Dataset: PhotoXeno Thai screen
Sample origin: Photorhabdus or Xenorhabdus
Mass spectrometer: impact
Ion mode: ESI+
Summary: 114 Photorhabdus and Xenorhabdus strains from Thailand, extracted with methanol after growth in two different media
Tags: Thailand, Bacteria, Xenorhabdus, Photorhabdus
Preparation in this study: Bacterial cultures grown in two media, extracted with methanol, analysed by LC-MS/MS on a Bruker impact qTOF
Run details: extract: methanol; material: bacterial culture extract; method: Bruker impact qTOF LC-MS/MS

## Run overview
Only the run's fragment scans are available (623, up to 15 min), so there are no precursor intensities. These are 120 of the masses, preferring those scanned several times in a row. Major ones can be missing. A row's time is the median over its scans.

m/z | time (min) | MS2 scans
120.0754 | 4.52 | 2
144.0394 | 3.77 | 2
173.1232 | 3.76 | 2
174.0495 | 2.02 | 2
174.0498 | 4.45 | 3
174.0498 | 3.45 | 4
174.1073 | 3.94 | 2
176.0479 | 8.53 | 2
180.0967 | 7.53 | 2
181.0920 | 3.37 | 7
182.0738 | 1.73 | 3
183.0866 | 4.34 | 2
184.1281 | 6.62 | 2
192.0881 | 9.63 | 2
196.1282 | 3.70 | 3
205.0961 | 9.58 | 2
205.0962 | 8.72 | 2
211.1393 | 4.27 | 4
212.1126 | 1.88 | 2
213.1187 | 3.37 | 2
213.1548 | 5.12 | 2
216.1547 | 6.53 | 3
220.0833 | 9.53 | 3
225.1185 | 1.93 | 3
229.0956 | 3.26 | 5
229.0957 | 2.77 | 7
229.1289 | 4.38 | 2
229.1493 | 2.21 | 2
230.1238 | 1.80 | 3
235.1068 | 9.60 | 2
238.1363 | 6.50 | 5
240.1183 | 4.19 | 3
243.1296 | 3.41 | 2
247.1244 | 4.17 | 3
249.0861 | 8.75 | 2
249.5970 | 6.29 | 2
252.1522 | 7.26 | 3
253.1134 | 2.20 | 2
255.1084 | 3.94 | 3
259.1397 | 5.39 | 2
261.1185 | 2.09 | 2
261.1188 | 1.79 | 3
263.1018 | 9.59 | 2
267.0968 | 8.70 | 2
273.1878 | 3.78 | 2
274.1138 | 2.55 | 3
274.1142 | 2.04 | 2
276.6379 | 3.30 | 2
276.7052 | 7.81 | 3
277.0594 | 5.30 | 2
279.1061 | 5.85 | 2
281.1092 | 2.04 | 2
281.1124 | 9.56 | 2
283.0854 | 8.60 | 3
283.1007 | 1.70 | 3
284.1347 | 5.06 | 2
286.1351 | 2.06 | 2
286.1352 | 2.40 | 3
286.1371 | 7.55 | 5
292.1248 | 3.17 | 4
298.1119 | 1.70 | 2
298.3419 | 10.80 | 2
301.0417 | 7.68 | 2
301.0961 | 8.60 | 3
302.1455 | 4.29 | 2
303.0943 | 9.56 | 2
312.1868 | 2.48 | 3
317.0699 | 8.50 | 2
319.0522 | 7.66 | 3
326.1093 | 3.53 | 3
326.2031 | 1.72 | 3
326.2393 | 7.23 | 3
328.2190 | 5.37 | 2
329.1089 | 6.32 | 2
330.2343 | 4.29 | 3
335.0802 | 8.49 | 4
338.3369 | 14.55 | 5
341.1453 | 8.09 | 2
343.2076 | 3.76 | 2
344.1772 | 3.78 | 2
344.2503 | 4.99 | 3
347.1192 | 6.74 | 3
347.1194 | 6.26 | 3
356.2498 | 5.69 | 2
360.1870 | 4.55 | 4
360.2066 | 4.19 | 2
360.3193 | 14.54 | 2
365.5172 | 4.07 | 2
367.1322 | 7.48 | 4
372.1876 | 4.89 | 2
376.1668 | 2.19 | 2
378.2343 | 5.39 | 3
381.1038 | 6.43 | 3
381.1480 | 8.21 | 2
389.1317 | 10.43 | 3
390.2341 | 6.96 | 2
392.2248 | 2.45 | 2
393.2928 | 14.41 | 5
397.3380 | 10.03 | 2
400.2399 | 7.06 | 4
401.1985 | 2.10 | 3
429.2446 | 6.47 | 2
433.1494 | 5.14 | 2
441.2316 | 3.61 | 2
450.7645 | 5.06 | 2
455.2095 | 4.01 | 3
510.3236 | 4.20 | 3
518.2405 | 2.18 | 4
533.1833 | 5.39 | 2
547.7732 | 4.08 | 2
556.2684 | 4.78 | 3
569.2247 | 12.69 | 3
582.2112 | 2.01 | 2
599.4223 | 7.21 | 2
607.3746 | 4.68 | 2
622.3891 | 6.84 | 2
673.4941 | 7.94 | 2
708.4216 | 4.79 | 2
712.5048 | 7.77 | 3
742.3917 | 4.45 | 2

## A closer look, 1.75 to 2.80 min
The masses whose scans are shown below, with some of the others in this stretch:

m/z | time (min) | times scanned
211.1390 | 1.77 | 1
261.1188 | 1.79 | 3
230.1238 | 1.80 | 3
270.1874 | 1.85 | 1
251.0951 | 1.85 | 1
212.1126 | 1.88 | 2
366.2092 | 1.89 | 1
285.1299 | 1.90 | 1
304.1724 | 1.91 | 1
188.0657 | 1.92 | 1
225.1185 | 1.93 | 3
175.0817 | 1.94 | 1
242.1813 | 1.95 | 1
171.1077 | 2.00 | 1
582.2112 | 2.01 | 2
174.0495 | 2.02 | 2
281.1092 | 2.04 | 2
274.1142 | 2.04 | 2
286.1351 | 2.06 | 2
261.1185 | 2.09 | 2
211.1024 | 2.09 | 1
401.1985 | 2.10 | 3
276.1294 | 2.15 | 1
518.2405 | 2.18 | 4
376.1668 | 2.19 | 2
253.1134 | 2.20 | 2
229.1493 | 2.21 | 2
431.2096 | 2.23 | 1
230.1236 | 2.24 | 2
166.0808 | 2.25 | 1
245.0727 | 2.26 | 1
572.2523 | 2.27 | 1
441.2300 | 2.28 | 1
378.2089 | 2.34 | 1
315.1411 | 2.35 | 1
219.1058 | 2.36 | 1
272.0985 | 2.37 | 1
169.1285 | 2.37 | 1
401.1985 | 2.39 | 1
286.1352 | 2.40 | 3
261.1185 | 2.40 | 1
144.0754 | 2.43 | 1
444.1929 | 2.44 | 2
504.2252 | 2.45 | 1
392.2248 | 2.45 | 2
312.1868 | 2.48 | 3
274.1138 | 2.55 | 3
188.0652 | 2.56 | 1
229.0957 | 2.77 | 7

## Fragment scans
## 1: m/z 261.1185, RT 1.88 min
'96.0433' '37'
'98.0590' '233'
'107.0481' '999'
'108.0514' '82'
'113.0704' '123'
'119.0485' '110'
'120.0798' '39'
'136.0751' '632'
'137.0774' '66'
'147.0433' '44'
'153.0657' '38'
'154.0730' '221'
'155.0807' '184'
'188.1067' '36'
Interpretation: Likely cyclo(tyrosyl-prolyl), O=C1NC(Cc2ccc(O)cc2)C(=O)N2CCCC12 or a close isomer (C14H16N2O3, [M+H]+). Confidence 0.87. Likely class: Carboxylic acids and derivatives.
Peaks: 155.0807 C7H11N2O2+ | 147.0433 C9H7O2+ | 136.0751 C8H10NO+ | 119.0485 C8H7O+ | 113.0704 C5H9N2O+ | 107.0481 C7H7O+ | 98.0590 C5H8NO+

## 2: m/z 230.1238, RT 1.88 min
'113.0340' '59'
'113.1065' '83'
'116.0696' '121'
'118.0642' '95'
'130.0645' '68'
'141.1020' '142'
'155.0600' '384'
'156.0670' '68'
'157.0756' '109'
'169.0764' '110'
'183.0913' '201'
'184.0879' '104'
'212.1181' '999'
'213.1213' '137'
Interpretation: Low-mass fragments fit 113.1065 C6H13N2+. No confident formula. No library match.

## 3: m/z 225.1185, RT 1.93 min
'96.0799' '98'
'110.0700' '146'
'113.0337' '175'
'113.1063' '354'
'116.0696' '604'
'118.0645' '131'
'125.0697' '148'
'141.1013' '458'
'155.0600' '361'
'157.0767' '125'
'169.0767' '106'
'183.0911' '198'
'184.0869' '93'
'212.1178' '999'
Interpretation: Low-mass fragments fit 116.0696 C5H10NO2+, 113.1063 C6H13N2+. No confident formula. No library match.

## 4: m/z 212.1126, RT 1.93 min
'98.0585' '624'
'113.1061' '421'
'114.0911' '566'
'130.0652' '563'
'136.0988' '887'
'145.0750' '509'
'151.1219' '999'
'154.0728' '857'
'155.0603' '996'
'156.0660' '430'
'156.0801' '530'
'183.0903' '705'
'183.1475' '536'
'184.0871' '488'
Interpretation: Low-mass fragments fit 113.1061 C6H13N2+. No confident formula. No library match.

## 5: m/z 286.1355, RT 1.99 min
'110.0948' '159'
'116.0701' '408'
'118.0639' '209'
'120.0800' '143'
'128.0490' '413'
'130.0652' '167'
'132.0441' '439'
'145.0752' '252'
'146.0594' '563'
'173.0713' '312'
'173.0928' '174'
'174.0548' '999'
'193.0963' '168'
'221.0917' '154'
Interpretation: Low-mass fragments fit 116.0701 C5H10NO2+. No confident formula. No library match.

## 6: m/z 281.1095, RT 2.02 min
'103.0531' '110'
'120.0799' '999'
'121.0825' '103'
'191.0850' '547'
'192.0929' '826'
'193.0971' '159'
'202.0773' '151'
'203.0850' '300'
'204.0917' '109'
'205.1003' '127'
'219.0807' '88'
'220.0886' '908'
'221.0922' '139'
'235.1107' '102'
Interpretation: Ion formula C13H17N2O5+; adduct and structure open. A better scan would help confirm this. Much of the strong signal is not assigned to this ion.

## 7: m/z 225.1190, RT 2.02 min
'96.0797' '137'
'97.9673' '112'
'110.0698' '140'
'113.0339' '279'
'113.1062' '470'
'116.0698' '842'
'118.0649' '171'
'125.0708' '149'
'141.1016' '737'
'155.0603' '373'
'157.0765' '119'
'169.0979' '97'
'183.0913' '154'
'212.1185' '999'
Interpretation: Ion formula probably C11H17N2O3+. A better scan would help confirm this. Confidence 0.67.
Peaks: 169.0979 C8H13N2O2+ (C3H4O lost) | 157.0765 C10H9N2+ | 155.0603 C10H7N2+ | 141.1016 C7H13N2O+ (C4H4O2 lost) | 125.0708 C6H9N2O+ | 118.0649 C8H8N+ | 116.0698 C5H10NO2+ | 113.1062 C6H13N2+ | 113.0339 C4H5N2O2+ | 96.0797 C6H10N+

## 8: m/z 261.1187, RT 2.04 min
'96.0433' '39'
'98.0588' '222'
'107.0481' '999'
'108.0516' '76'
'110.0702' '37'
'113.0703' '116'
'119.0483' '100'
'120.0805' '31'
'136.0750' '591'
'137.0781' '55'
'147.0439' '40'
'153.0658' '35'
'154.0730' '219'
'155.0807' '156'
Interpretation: Likely cyclo(tyrosyl-prolyl), O=C1NC(Cc2ccc(O)cc2)C(=O)N2CCCC12 or a close isomer (C14H16N2O3, [M+H]+). Confidence 0.87. Likely class: Carboxylic acids and derivatives.
Peaks: 155.0807 C7H11N2O2+ | 136.0750 C8H10NO+ | 119.0483 C8H7O+ | 113.0703 C5H9N2O+ | 107.0481 C7H7O+ | 98.0588 C5H8NO+

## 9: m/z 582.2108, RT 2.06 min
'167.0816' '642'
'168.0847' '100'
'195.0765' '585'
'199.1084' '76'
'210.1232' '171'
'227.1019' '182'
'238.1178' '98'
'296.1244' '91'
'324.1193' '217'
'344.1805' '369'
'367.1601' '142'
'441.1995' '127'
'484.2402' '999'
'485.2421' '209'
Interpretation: C21H37N5O12P+; most likely C21H36N5O12P as [M+H]+. No structure assigned. Confidence 0.91.
Peaks: 484.2402 C21H34N5O8+ (H3PO4 lost)

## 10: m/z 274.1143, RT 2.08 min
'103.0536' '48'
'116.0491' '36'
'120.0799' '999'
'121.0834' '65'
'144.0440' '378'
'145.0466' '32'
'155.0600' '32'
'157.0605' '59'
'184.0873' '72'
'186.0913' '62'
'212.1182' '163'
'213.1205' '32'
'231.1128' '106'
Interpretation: Formula candidates: C14H16N3O3+ 0.09. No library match.

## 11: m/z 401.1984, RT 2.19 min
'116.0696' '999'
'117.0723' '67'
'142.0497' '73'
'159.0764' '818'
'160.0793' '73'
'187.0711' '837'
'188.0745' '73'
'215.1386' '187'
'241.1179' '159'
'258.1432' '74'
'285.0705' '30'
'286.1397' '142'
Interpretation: C17H29N4O7+; most likely C17H28N4O7 as [M+H]+. No structure assigned. Confidence 0.96. Likely class: Carboxylic acids and derivatives.
Peaks: 286.1397 C12H20N3O5+ | 258.1432 C11H20N3O4+ | 241.1179 C11H17N2O4+ | 215.1386 C10H19N2O3+ | 187.0711 C7H11N2O4+ | 159.0764 C6H11N2O3+ | 142.0497 C6H8NO3+ | 116.0696 C5H10NO2+

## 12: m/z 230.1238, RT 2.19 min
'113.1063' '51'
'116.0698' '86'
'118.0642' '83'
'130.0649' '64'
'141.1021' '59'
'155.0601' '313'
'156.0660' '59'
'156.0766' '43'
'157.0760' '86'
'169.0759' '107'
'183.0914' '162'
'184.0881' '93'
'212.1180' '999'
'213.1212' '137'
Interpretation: Low-mass fragments fit 113.1063 C6H13N2+. No confident formula. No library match.

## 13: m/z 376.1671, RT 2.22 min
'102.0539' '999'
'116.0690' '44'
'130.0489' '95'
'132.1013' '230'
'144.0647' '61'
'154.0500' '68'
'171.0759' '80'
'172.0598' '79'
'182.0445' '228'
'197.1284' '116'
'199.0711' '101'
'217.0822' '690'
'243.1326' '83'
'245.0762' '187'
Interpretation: C15H26N3O8+; most likely C15H25N3O8 as [M+H]+. No structure assigned. Confidence 0.97. Likely class: Polypeptides.
Possible structures for C15H25N3O8 [M+H]+ (probability): Asp-Glu-Ile, CCC(C)C(NC(=O)C(CCC(=O)O)NC(=O)C(N)CC(=O)O)C(=O)O, p=0.07 | Asp-Glu-Leu, CC(C)CC(NC(=O)C(CCC(=O)O)NC(=O)C(N)CC(=O)O)C(=O)O, p=0.06 | something else, p=0.87
Peaks: 245.0762 C9H13N2O6+ | 243.1326 C11H19N2O4+ | 199.0711 C8H11N2O4+ | 197.1284 C10H17N2O2+ | 182.0445 C8H8NO4+ | 172.0598 C7H10NO4+ | 171.0759 C7H11N2O3+ | 154.0500 C7H8NO3+ | 144.0647 C6H10NO3+ | 132.1013 C6H14NO2+ | 130.0489 C5H8NO3+ | 116.0690 C5H10NO2+ | 102.0539 C4H8NO2+

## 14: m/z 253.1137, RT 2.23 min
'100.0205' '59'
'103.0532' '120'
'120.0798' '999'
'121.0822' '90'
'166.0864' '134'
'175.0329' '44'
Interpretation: [M+H]+ of C12H16N2O4; a weak lead is Ser-phe, NC(CO)C(=O)NC(Cc1ccccc1)C(=O)O or something close to it. Confidence 0.66.
Peaks: 166.0864 C9H12NO2+ (C3H5NO2 lost) | 103.0532 C8H7+

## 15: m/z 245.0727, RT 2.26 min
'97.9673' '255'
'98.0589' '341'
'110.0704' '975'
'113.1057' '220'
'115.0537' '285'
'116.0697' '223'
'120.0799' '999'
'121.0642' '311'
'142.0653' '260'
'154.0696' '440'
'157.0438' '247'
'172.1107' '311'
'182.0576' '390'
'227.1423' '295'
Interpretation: Low-mass fragments fit 116.0697 C5H10NO2+. No confident formula. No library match.

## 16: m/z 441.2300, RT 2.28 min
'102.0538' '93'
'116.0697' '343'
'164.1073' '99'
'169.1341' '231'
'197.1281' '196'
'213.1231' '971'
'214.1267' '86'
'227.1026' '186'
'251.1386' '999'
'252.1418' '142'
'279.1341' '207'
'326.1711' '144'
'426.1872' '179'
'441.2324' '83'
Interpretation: C20H33N4O7+; most likely C20H32N4O7 as [M+H]+. No structure assigned. Confidence 0.98.
Peaks: 441.2324 C20H33N4O7+ (precursor) | 326.1711 C15H24N3O5+ | 227.1026 C10H15N2O4+ | 213.1231 C10H17N2O3+ | 197.1281 C10H17N2O2+ | 169.1341 C9H17N2O+ | 164.1073 C10H14NO+ | 116.0697 C5H10NO2+ | 102.0538 C4H8NO2+

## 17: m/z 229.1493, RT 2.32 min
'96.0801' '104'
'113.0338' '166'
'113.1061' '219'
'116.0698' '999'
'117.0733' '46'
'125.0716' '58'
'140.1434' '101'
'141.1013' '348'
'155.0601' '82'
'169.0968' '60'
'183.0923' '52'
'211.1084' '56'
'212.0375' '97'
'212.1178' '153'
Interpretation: Low-mass fragments fit 140.1434 C9H18N+, 113.1061 C6H13N2+. No confident formula. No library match.

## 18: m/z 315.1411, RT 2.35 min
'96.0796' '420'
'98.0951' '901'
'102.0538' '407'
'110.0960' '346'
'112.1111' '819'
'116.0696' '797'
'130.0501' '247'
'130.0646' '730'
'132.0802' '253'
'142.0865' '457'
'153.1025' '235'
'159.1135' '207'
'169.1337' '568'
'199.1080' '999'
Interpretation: Low-mass fragments fit 116.0696 C5H10NO2+, 112.1111 C7H14N+, 102.0538 C4H8NO2+, 98.0951 C6H12N+. Formula candidates: C16H19N4O3+ 0.30. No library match.

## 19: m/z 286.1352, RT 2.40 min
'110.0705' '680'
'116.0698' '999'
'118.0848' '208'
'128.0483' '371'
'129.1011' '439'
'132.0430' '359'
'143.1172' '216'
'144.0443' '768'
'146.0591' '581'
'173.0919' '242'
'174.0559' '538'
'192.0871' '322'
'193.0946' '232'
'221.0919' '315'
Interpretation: Low-mass fragments fit 118.0848 C5H12NO2+, 116.0698 C5H10NO2+. No confident formula. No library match.

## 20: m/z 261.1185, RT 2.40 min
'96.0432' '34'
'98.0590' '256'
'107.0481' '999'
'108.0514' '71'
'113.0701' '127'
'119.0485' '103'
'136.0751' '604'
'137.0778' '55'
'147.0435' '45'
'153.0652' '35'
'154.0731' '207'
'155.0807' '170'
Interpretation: Likely cyclo(tyrosyl-prolyl), O=C1NC(Cc2ccc(O)cc2)C(=O)N2CCCC12 or a close isomer (C14H16N2O3, [M+H]+). Confidence 0.87. Likely class: Carboxylic acids and derivatives.
Peaks: 155.0807 C7H11N2O2+ | 147.0435 C9H7O2+ | 136.0751 C8H10NO+ | 119.0485 C8H7O+ | 113.0701 C5H9N2O+ | 107.0481 C7H7O+ | 98.0590 C5H8NO+

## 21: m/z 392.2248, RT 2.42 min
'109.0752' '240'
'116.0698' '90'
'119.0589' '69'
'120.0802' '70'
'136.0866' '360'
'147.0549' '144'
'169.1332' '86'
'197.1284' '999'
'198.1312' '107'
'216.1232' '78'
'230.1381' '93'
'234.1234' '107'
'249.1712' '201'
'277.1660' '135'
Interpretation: Ion formula probably C18H34NO8+. The call may need more than this one scan. Much of the strong signal is not assigned to this ion.

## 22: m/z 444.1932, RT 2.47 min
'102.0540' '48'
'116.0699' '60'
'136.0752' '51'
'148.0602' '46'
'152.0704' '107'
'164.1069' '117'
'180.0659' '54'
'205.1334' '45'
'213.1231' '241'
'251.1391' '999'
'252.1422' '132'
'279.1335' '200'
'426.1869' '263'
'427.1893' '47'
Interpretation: Low-mass fragments fit 116.0699 C5H10NO2+. Formula candidates: C23H30N3O4S+ 0.26. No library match.

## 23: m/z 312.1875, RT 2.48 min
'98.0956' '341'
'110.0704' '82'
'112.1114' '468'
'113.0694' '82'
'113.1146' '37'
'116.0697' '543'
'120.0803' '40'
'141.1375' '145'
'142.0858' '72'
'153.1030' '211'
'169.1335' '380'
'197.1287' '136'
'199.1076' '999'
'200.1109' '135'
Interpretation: Low-mass fragments fit 153.1030 C8H13N2O+, 141.1375 C8H17N2+, 116.0697 C5H10NO2+, 112.1114 C7H14N+, 98.0956 C6H12N+. No confident formula. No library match.

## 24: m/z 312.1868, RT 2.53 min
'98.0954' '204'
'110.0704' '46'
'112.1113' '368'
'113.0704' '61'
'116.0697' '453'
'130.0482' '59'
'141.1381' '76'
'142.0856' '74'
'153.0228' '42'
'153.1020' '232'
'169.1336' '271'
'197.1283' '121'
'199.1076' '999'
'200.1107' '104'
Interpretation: Low-mass fragments fit 141.1381 C8H17N2+, 116.0697 C5H10NO2+, 112.1113 C7H14N+, 98.0954 C6H12N+. No confident formula. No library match.

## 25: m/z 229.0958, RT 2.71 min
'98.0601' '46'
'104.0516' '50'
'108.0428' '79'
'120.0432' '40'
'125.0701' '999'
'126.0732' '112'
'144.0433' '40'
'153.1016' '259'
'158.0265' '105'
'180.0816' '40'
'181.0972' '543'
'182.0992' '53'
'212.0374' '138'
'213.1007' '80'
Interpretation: Formula candidates: C13H13N2O2+ 0.59. Under C13H13N2O2+: assigned product ions: 125.0701 C6H9N2O+, 120.0432 C7H6NO+, 108.0428 C6H6NO+, 98.0601 C5H8NO+. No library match.

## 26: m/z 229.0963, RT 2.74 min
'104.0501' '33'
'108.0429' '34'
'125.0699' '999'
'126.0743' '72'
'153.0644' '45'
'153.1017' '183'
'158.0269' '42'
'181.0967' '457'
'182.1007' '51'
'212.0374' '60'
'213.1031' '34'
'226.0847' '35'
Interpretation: [M+H]+ of C10H16N2O2S; a weak lead is cyclo(methionylpropyl), CSCCC1NC(=O)C2CCCN2C1=O or something close to it. Confidence 0.53.
Peaks: 181.0967 C9H13N2O2+ (CH4S lost) | 158.0269 C6H8NO2S+ (C4H9N lost) | 153.1017 C8H13N2O+ (C2H4OS lost) | 153.0644 C7H9N2O2+ (C3H8S lost) | 125.0699 C6H9N2O+

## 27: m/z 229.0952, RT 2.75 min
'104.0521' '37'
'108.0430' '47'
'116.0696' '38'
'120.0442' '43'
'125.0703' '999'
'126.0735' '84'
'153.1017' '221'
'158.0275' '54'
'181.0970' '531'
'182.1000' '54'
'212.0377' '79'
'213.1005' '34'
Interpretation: Formula candidates: C13H13N2O2+ 0.52. Under C13H13N2O2+: assigned product ions: 125.0703 C6H9N2O+, 120.0442 C7H6NO+, 108.0430 C6H6NO+. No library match.

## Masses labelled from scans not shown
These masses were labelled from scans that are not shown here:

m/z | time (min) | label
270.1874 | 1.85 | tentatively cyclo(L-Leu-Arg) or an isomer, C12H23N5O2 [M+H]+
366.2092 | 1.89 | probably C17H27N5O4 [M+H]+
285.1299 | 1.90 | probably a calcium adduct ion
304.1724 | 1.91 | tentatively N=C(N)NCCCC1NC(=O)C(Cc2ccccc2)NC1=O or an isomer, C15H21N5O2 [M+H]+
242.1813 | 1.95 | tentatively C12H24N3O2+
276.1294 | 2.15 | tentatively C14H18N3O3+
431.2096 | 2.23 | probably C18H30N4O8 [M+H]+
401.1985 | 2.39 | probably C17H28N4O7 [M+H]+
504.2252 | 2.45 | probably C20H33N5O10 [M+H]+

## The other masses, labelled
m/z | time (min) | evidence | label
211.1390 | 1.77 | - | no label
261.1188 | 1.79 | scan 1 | likely cyclo(tyrosyl-prolyl) or an isomer, C14H16N2O3 [M+H]+
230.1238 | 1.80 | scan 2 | no label
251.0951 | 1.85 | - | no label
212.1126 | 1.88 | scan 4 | no label
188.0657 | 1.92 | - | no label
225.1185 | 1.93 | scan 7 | tentatively C11H17N2O3+
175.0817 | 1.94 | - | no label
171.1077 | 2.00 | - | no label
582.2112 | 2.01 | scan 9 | probably C21H36N5O12P [M+H]+
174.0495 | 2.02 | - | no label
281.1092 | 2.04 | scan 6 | probably C13H17N2O5+ (the spectrum may be mixed)
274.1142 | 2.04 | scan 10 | no label
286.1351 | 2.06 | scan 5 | no label
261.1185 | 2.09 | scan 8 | likely cyclo(tyrosyl-prolyl) or an isomer, C14H16N2O3 [M+H]+
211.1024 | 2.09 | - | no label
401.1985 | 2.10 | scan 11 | probably C17H28N4O7 [M+H]+
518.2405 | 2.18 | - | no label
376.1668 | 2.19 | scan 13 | probably C15H25N3O8 [M+H]+
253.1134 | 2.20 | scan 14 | tentatively Ser-phe or an isomer, C12H16N2O4 [M+H]+
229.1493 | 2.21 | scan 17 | no label
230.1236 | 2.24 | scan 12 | no label
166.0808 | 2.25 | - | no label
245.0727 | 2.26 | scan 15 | no label
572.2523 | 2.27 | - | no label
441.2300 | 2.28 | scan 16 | probably C20H32N4O7 [M+H]+
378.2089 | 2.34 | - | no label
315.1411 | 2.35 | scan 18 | no label
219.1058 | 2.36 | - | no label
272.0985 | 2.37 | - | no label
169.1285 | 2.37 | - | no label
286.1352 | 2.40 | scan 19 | no label
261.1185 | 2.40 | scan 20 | likely cyclo(tyrosyl-prolyl) or an isomer, C14H16N2O3 [M+H]+
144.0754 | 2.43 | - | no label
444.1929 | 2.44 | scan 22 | no label
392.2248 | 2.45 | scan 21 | tentatively C18H34NO8+ (the spectrum may be mixed)
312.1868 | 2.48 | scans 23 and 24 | no label
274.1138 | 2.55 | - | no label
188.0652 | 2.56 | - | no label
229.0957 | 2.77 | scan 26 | tentatively cyclo(methionylpropyl) or an isomer, C10H16N2O2S [M+H]+